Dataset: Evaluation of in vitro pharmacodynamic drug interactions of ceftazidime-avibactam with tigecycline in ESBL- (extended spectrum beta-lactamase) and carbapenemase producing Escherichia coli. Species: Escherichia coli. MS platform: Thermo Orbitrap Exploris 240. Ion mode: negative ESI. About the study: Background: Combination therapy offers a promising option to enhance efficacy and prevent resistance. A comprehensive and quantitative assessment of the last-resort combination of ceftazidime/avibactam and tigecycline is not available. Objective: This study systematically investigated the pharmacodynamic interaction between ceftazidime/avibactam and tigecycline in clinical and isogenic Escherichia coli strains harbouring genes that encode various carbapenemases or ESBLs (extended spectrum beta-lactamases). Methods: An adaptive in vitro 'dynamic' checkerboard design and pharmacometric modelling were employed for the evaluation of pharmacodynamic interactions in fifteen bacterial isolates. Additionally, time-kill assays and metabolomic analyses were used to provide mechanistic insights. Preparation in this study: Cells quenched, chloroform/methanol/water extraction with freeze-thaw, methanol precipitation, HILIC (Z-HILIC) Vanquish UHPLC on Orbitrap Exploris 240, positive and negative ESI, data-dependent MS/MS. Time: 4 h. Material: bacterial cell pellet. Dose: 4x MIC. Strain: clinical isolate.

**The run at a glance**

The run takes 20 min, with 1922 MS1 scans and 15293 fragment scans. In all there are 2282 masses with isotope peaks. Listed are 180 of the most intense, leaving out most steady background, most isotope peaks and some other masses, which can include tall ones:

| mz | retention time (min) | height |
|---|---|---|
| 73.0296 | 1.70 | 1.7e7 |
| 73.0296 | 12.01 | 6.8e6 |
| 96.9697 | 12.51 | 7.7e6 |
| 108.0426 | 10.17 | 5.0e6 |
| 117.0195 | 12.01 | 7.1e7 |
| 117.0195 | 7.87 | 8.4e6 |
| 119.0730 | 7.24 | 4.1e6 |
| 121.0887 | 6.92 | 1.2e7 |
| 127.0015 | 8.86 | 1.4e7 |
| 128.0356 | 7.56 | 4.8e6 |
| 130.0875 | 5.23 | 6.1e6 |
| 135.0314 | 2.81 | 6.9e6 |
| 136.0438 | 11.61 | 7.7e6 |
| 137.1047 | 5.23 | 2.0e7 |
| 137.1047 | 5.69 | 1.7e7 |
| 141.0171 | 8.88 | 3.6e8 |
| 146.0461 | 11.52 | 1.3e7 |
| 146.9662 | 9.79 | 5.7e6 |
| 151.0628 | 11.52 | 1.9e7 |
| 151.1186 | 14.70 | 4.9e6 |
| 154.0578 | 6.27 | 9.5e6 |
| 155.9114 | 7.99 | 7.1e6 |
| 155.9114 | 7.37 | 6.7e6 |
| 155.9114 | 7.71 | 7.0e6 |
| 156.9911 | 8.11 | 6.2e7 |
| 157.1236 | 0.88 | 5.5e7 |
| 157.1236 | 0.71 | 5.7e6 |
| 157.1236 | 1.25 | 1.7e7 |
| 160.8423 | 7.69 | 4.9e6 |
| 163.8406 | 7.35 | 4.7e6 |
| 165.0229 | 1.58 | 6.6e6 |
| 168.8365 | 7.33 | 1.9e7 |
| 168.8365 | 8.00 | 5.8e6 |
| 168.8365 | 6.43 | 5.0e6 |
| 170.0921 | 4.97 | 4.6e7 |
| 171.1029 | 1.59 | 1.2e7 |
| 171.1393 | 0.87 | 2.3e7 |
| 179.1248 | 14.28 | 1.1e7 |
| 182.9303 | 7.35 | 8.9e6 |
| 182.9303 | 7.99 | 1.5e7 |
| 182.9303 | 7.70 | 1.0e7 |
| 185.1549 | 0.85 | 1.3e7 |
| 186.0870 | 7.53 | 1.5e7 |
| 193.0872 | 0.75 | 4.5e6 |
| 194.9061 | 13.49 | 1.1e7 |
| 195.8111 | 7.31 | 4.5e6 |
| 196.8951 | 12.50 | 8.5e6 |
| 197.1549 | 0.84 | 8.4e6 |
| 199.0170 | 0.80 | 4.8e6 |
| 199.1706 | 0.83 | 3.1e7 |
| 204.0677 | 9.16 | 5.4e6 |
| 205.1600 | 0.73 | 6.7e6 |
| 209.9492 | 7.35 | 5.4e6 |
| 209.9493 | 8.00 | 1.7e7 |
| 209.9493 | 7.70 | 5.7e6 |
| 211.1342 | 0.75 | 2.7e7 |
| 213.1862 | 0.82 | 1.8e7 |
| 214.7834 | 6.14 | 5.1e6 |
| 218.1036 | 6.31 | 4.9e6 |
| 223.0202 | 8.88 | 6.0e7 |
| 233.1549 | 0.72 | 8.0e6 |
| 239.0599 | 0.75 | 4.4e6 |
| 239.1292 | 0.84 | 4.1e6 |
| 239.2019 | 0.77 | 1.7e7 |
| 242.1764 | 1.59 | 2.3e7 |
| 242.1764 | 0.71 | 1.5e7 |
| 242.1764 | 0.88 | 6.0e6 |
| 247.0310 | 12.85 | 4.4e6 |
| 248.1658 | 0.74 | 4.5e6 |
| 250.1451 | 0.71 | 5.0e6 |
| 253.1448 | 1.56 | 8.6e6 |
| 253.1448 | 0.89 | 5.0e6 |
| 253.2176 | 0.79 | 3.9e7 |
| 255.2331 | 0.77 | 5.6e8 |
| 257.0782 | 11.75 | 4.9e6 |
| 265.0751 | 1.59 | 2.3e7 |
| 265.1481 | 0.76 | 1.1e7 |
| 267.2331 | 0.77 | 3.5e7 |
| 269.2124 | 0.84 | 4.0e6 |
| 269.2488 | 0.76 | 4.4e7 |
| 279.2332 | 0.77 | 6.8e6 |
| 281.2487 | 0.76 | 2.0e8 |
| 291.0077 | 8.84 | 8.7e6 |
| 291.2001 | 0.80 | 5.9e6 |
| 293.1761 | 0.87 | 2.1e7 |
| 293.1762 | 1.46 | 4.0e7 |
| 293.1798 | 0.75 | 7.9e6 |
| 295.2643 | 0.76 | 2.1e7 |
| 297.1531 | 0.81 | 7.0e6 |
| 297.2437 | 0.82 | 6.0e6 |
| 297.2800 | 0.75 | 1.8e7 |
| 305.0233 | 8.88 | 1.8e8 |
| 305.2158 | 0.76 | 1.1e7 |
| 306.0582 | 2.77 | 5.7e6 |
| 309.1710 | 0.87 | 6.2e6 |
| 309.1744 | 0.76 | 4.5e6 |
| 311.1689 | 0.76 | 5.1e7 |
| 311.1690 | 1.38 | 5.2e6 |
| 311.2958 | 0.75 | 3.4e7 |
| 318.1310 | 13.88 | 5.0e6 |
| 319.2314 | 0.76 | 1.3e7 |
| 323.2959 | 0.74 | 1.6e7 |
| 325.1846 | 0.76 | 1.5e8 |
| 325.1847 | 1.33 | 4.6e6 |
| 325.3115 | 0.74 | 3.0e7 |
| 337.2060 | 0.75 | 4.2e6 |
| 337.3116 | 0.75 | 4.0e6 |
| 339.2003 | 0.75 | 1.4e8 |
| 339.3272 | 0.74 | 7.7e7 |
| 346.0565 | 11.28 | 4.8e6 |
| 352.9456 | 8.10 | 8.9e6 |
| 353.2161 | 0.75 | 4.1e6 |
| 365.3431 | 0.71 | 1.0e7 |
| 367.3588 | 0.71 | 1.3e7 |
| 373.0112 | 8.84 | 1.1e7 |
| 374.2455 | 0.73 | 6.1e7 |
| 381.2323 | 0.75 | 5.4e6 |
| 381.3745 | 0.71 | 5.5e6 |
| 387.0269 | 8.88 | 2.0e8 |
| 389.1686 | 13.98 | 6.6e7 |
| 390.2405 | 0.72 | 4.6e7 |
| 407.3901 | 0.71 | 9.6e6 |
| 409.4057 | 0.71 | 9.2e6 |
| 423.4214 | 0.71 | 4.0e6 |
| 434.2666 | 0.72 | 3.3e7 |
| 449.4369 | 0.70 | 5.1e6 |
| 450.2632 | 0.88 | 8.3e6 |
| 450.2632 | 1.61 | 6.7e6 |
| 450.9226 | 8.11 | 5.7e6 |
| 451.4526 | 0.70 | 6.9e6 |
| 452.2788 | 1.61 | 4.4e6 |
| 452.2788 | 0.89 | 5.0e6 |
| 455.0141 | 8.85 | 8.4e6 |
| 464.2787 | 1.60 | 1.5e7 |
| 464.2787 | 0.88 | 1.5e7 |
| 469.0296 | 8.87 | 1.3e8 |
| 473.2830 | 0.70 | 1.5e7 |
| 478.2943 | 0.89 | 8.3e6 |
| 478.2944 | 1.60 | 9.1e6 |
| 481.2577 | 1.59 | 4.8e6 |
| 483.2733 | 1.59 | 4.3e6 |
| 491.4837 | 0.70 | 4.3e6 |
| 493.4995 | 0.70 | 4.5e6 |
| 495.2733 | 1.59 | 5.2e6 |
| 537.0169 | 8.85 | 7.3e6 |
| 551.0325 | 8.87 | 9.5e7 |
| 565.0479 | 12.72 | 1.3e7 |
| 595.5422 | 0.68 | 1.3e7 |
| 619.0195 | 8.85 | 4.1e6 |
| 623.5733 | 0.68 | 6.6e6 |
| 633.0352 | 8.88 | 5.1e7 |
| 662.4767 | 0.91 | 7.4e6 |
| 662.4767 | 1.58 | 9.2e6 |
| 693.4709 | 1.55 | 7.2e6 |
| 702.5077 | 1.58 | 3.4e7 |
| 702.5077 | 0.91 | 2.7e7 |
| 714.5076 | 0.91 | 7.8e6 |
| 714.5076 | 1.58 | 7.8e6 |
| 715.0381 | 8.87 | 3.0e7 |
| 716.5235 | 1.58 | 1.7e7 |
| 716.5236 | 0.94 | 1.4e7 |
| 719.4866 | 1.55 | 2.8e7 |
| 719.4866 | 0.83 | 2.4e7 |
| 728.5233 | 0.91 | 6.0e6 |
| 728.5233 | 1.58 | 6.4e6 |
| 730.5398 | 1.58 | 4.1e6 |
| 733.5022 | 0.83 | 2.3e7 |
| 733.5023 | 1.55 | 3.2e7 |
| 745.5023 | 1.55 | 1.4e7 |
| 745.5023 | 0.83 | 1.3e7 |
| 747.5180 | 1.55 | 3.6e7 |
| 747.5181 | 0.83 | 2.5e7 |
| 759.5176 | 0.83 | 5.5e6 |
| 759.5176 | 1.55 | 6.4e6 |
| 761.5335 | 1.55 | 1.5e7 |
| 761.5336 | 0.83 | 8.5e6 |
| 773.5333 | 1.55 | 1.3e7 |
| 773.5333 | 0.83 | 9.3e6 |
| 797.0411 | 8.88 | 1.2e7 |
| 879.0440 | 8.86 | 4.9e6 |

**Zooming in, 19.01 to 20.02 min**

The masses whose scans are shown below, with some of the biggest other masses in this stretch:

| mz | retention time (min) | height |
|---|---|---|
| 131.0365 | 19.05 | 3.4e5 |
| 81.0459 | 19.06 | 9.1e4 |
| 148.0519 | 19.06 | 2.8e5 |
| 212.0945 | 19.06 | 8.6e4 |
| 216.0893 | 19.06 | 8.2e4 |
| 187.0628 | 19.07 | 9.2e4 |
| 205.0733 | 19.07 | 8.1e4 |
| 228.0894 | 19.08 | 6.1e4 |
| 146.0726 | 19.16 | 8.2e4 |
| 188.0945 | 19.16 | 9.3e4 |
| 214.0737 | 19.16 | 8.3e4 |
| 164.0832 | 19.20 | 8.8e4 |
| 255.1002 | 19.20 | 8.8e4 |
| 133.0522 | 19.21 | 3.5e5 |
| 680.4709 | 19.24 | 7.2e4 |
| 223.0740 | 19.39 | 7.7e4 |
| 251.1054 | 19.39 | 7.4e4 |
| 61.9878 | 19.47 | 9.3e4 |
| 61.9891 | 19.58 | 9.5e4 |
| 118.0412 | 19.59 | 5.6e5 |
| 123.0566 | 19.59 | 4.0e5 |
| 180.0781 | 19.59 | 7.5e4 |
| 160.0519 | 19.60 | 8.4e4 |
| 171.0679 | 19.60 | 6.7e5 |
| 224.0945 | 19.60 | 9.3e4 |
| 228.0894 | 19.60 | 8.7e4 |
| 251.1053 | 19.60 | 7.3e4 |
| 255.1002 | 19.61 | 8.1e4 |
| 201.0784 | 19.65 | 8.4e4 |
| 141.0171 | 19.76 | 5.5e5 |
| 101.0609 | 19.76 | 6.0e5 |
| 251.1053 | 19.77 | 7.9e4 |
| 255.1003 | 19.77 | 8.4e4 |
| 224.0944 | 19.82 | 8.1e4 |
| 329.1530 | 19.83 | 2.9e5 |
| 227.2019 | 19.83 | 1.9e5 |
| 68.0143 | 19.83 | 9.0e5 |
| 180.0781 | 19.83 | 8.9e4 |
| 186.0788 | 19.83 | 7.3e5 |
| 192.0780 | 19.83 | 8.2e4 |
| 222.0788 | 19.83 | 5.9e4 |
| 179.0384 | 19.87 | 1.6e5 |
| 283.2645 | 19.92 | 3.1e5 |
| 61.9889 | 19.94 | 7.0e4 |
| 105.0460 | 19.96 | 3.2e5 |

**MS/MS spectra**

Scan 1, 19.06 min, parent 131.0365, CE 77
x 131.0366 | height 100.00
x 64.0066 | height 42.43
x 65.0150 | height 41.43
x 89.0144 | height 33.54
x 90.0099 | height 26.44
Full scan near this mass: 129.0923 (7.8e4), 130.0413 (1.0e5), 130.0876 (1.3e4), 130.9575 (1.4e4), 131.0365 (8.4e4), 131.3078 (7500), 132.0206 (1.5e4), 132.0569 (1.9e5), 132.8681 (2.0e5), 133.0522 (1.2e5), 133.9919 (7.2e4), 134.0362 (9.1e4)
The ion is C6H3N4-.
Annotated peaks: m/z 131.0366 C6H3N4- precursor; m/z 90.0099 C4N3- (loss of C2H3N); m/z 65.0150 C3HN2- (loss of C3H2N2); m/z 64.0066 C3N2-•

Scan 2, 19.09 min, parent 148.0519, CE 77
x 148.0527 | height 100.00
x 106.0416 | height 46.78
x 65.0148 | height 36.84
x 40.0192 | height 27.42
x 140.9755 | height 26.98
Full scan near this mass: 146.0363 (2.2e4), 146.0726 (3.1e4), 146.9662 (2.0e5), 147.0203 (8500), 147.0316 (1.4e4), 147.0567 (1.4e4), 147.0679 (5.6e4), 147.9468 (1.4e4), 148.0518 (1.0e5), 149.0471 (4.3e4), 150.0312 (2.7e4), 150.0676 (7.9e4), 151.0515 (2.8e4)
C7H6N3O-; most likely C7H7N3O as [M-H]-. No structure assigned.
Candidates for C7H7N3O [M-H]-, with the chance of each: 1-(5H-imidazo[1,2-b]pyrazol-6-yl)ethanone, CC(=O)c1cc2nccn2[nH]1, p=0.11; 7-methyl-8H-imidazo[1,2-a]pyrimidin-5-one, Cc1cc(=O)n2ccnc2[nH]1, p=0.06; 1-(2-oxopropyl)pyrazole-4-carbonitrile, CC(=O)Cn1cc(C#N)cn1, p=0.05; something else, p=0.78
Annotated peaks: m/z 148.0527 C7H6N3O- precursor; m/z 106.0416 C5H4N3- (loss of C2H2O); m/z 65.0148 C3HN2- (loss of C4H5NO); m/z 40.0192 C2H2N- (loss of C5H4N2O)

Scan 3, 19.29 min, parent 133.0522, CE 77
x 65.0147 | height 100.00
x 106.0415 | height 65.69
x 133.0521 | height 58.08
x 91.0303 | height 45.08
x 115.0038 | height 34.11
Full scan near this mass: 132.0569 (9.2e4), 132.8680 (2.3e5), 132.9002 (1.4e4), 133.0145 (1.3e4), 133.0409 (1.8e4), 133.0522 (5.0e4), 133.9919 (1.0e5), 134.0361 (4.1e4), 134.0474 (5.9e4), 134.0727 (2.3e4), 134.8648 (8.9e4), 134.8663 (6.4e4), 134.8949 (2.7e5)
The ion is C6H5N4-.
Annotated peaks: m/z 133.0521 C6H5N4- precursor; m/z 106.0415 C5H4N3- (loss of HCN); m/z 91.0303 C5H3N2- (loss of CH2N2); m/z 65.0147 C3HN2- (loss of C3H4N2)

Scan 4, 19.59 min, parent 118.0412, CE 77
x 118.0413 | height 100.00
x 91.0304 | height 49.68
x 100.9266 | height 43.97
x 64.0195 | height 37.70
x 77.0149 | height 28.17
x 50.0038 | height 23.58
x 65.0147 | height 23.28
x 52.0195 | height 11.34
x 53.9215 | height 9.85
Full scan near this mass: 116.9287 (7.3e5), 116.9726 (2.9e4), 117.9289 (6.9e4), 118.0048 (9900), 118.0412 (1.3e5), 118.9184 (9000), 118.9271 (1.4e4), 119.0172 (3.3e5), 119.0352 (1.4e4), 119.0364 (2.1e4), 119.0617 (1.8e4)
C6H4N3-; most likely C6H5N3 as [M-H]-. No structure assigned.
Candidates for C6H5N3 [M-H]-, with the chance of each: 5H-pyrrolo[2,3-b]pyrazine, c1cnc2[nH]ccc2n1, p=0.07; propane-1,1,3-tricarbonitrile, N#CCCC(C#N)C#N, p=0.05; Pyrazolopyrimidine, c1cnc2ccnn2c1, p=0.03; something else, p=0.85
Annotated peaks: m/z 118.0413 C6H4N3- precursor; m/z 91.0304 C5H3N2- (loss of HCN); m/z 77.0149 C4HN2- (loss of C2H3N); m/z 65.0147 C3HN2- (loss of C3H3N); m/z 64.0195 C4H2N- (loss of C2H2N2); m/z 52.0195 C3H2N- (loss of C3H2N2); m/z 50.0038 C3N- (loss of C3H4N2)

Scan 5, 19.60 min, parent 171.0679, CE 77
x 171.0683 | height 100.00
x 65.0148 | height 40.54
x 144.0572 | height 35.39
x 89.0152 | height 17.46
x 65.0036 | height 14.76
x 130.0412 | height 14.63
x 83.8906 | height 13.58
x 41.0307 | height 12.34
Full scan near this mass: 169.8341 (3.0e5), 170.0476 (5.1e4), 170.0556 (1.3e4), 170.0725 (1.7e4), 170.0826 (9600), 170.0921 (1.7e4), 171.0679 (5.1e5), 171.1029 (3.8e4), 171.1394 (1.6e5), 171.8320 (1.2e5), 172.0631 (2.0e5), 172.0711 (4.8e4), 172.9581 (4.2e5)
The ion is C9H7N4-.
Annotated peaks: m/z 171.0683 C9H7N4- precursor; m/z 144.0572 C8H6N3- (loss of HCN); m/z 130.0412 C7H4N3- (loss of C2H3N); m/z 65.0148 C3HN2- (loss of C6H6N2)

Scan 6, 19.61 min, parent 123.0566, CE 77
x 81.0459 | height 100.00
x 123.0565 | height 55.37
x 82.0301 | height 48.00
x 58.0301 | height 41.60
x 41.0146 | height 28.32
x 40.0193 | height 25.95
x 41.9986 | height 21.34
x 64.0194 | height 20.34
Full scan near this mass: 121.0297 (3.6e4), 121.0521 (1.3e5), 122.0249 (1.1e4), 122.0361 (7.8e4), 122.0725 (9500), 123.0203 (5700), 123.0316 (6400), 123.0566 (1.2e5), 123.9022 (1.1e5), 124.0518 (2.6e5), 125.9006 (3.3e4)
The ion is C6H7N2O-.
Annotated peaks: m/z 123.0565 C6H7N2O- precursor; m/z 82.0301 C4H4NO- (loss of C2H3N); m/z 81.0459 C4H5N2- (loss of C2H2O); m/z 64.0194 C4H2N- (loss of C2H5NO); m/z 58.0301 C2H4NO- (loss of C4H3N); m/z 41.9986 CNO- (loss of C5H7N); m/z 40.0193 C2H2N- (loss of C4H5NO)

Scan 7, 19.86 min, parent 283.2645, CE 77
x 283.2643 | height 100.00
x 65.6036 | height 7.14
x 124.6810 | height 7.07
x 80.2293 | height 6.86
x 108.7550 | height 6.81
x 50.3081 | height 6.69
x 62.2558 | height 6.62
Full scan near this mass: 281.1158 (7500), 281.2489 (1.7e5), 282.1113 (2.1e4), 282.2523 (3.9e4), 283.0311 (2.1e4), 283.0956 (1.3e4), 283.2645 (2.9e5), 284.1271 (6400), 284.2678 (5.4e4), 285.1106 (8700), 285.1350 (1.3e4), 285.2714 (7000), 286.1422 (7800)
Tentative composition C18H35O2-. This scan alone may not settle the call.

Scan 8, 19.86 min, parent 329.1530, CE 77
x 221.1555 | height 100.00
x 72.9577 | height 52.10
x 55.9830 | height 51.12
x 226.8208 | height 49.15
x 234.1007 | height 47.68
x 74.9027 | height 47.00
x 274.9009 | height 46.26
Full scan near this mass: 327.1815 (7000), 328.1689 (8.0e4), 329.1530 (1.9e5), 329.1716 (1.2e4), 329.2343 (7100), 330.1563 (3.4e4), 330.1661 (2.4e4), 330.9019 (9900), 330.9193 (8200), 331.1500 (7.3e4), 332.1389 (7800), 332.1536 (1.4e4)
Tentative composition C17H26ClO4-. This scan alone may not settle the call. Some main peaks are unassigned, so the spectrum may be mixed.

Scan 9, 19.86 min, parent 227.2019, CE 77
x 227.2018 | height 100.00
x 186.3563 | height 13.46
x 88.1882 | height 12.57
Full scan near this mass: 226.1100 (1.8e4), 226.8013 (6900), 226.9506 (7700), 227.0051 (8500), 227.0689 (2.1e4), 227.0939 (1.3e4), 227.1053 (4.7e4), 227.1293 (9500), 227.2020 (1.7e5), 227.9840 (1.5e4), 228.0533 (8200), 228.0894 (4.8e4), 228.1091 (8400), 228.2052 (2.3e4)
The ion is C14H27O2-. This scan alone may not settle the call.

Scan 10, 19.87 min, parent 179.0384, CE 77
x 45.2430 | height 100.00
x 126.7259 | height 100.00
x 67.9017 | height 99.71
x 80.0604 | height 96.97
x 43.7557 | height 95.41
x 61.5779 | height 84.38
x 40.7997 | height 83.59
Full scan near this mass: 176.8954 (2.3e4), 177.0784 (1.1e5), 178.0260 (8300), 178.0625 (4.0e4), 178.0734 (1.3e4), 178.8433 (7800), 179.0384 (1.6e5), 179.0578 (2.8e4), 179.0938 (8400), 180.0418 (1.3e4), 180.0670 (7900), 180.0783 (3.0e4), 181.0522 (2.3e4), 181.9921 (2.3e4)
The ion is C6H11O4S-. This scan alone may not settle the call. Some main peaks are unassigned, so the spectrum may be mixed.

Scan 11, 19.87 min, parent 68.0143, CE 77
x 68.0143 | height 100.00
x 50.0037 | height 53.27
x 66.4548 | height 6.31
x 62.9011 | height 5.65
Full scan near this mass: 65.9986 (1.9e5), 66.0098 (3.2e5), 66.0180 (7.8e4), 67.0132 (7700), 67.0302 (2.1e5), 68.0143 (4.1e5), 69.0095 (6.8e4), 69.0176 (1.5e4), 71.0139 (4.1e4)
C3H2NO-; most likely C3H3NO as [M-H]-. No structure assigned. This scan alone may not settle the call.
Candidates for C3H3NO [M-H]-, with the chance of each: 2-aminocycloprop-2-en-1-one, Nc1cc1=O, p=0.12; Propiolamide, C#CC(N)=O, p=0.05; 2-hydroxyprop-2-enenitrile, C=C(O)C#N, p=0.03; something else, p=0.80
Annotated peaks: m/z 68.0143 C3H2NO- precursor; m/z 50.0037 C3N- (loss of H2O)

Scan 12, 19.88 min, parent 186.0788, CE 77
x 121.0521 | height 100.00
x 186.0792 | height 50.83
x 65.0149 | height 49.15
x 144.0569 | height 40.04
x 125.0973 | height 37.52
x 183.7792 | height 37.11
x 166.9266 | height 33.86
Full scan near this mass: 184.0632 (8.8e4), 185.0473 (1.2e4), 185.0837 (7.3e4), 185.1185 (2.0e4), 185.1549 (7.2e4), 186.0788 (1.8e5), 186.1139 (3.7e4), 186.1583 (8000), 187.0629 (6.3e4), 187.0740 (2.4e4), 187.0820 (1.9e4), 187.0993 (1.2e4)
C9H8N5-; most likely C9H9N5 as [M-H]-. No structure assigned.
Annotated peaks: m/z 186.0792 C9H8N5- precursor; m/z 144.0569 C8H6N3- (loss of CH2N2); m/z 121.0521 C5H5N4- (loss of C4H3N); m/z 65.0149 C3HN2- (loss of C6H7N3)

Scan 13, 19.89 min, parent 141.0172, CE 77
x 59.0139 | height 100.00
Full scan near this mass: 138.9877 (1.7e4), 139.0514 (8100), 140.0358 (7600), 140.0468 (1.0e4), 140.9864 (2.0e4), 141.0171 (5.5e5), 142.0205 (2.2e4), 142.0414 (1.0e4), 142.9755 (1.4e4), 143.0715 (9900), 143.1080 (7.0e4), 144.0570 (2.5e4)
Tentative composition C4H6NaO4-. This ion alone may not settle the call.
Annotated peaks: m/z 59.0139 C2H3O2- (loss of C2H3NaO2)

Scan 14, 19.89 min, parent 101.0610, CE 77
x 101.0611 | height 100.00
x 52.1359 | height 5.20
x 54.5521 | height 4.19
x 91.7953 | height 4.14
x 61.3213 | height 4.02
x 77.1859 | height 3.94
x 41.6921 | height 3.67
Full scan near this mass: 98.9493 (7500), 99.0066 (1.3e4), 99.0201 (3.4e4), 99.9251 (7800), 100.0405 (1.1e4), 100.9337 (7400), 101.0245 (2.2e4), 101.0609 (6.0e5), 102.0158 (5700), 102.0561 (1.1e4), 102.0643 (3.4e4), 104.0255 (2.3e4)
The ion is C5H9O2-. This scan alone may not settle the call.

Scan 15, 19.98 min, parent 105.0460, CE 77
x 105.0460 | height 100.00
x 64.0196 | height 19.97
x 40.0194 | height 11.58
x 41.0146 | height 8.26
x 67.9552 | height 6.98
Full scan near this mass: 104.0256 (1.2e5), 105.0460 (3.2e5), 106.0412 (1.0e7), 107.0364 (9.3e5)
The ion is C6H5N2-.
Annotated peaks: m/z 105.0460 C6H5N2- precursor; m/z 64.0196 C4H2N- (loss of C2H3N); m/z 40.0194 C2H2N- (loss of C4H3N)

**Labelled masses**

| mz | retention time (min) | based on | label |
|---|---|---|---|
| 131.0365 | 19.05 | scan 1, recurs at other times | C6H3N4- (perhaps background, or a peak's tail) |
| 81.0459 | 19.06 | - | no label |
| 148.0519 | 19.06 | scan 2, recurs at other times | probably C7H7N3O [M-H]- (perhaps background, or a peak's tail) |
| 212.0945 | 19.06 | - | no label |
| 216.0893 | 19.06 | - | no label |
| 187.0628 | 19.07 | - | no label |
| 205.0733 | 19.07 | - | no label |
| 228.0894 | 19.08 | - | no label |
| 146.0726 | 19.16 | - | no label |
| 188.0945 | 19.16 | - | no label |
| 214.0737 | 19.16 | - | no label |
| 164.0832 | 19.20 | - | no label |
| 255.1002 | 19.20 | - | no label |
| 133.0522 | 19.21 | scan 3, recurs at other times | C6H5N4- (perhaps background, or a peak's tail) |
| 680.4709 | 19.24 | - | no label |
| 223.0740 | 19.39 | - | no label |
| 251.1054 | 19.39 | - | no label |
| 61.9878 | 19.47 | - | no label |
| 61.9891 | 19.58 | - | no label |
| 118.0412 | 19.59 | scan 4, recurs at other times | probably C6H5N3 [M-H]- (perhaps background, or a peak's tail) |
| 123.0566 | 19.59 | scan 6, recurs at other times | C6H7N2O- (perhaps background, or a peak's tail) |
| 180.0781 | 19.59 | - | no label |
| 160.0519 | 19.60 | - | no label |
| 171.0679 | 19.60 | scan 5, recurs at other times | C9H7N4- (perhaps background, or a peak's tail) |
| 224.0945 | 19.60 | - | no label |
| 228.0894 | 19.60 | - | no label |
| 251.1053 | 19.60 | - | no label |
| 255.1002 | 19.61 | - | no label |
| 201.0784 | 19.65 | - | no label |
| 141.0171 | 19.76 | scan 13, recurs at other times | tentatively C4H6NaO4- (perhaps background, or a peak's tail) |
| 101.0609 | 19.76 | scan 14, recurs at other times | probably C5H9O2- (perhaps background, or a peak's tail) |
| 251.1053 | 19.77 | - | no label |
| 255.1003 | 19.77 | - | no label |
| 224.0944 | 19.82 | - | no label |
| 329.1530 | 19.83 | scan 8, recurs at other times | tentatively C17H26ClO4- (the spectrum may be mixed) (perhaps background, or a peak's tail) |
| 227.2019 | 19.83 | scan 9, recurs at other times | probably C14H27O2- (perhaps background, or a peak's tail) |
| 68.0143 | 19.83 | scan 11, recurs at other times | probably C3H3NO [M-H]- (perhaps background, or a peak's tail) |
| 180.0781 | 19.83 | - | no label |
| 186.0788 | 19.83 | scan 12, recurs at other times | probably C9H9N5 [M-H]- (perhaps background, or a peak's tail) |
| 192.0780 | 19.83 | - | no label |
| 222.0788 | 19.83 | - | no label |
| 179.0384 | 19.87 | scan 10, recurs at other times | probably C6H11O4S- (the spectrum may be mixed) (perhaps background, or a peak's tail) |
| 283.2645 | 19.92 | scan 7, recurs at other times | tentatively C18H35O2- (perhaps background, or a peak's tail) |
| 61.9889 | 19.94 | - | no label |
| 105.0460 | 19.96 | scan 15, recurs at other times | C6H5N2- (perhaps background, or a peak's tail) |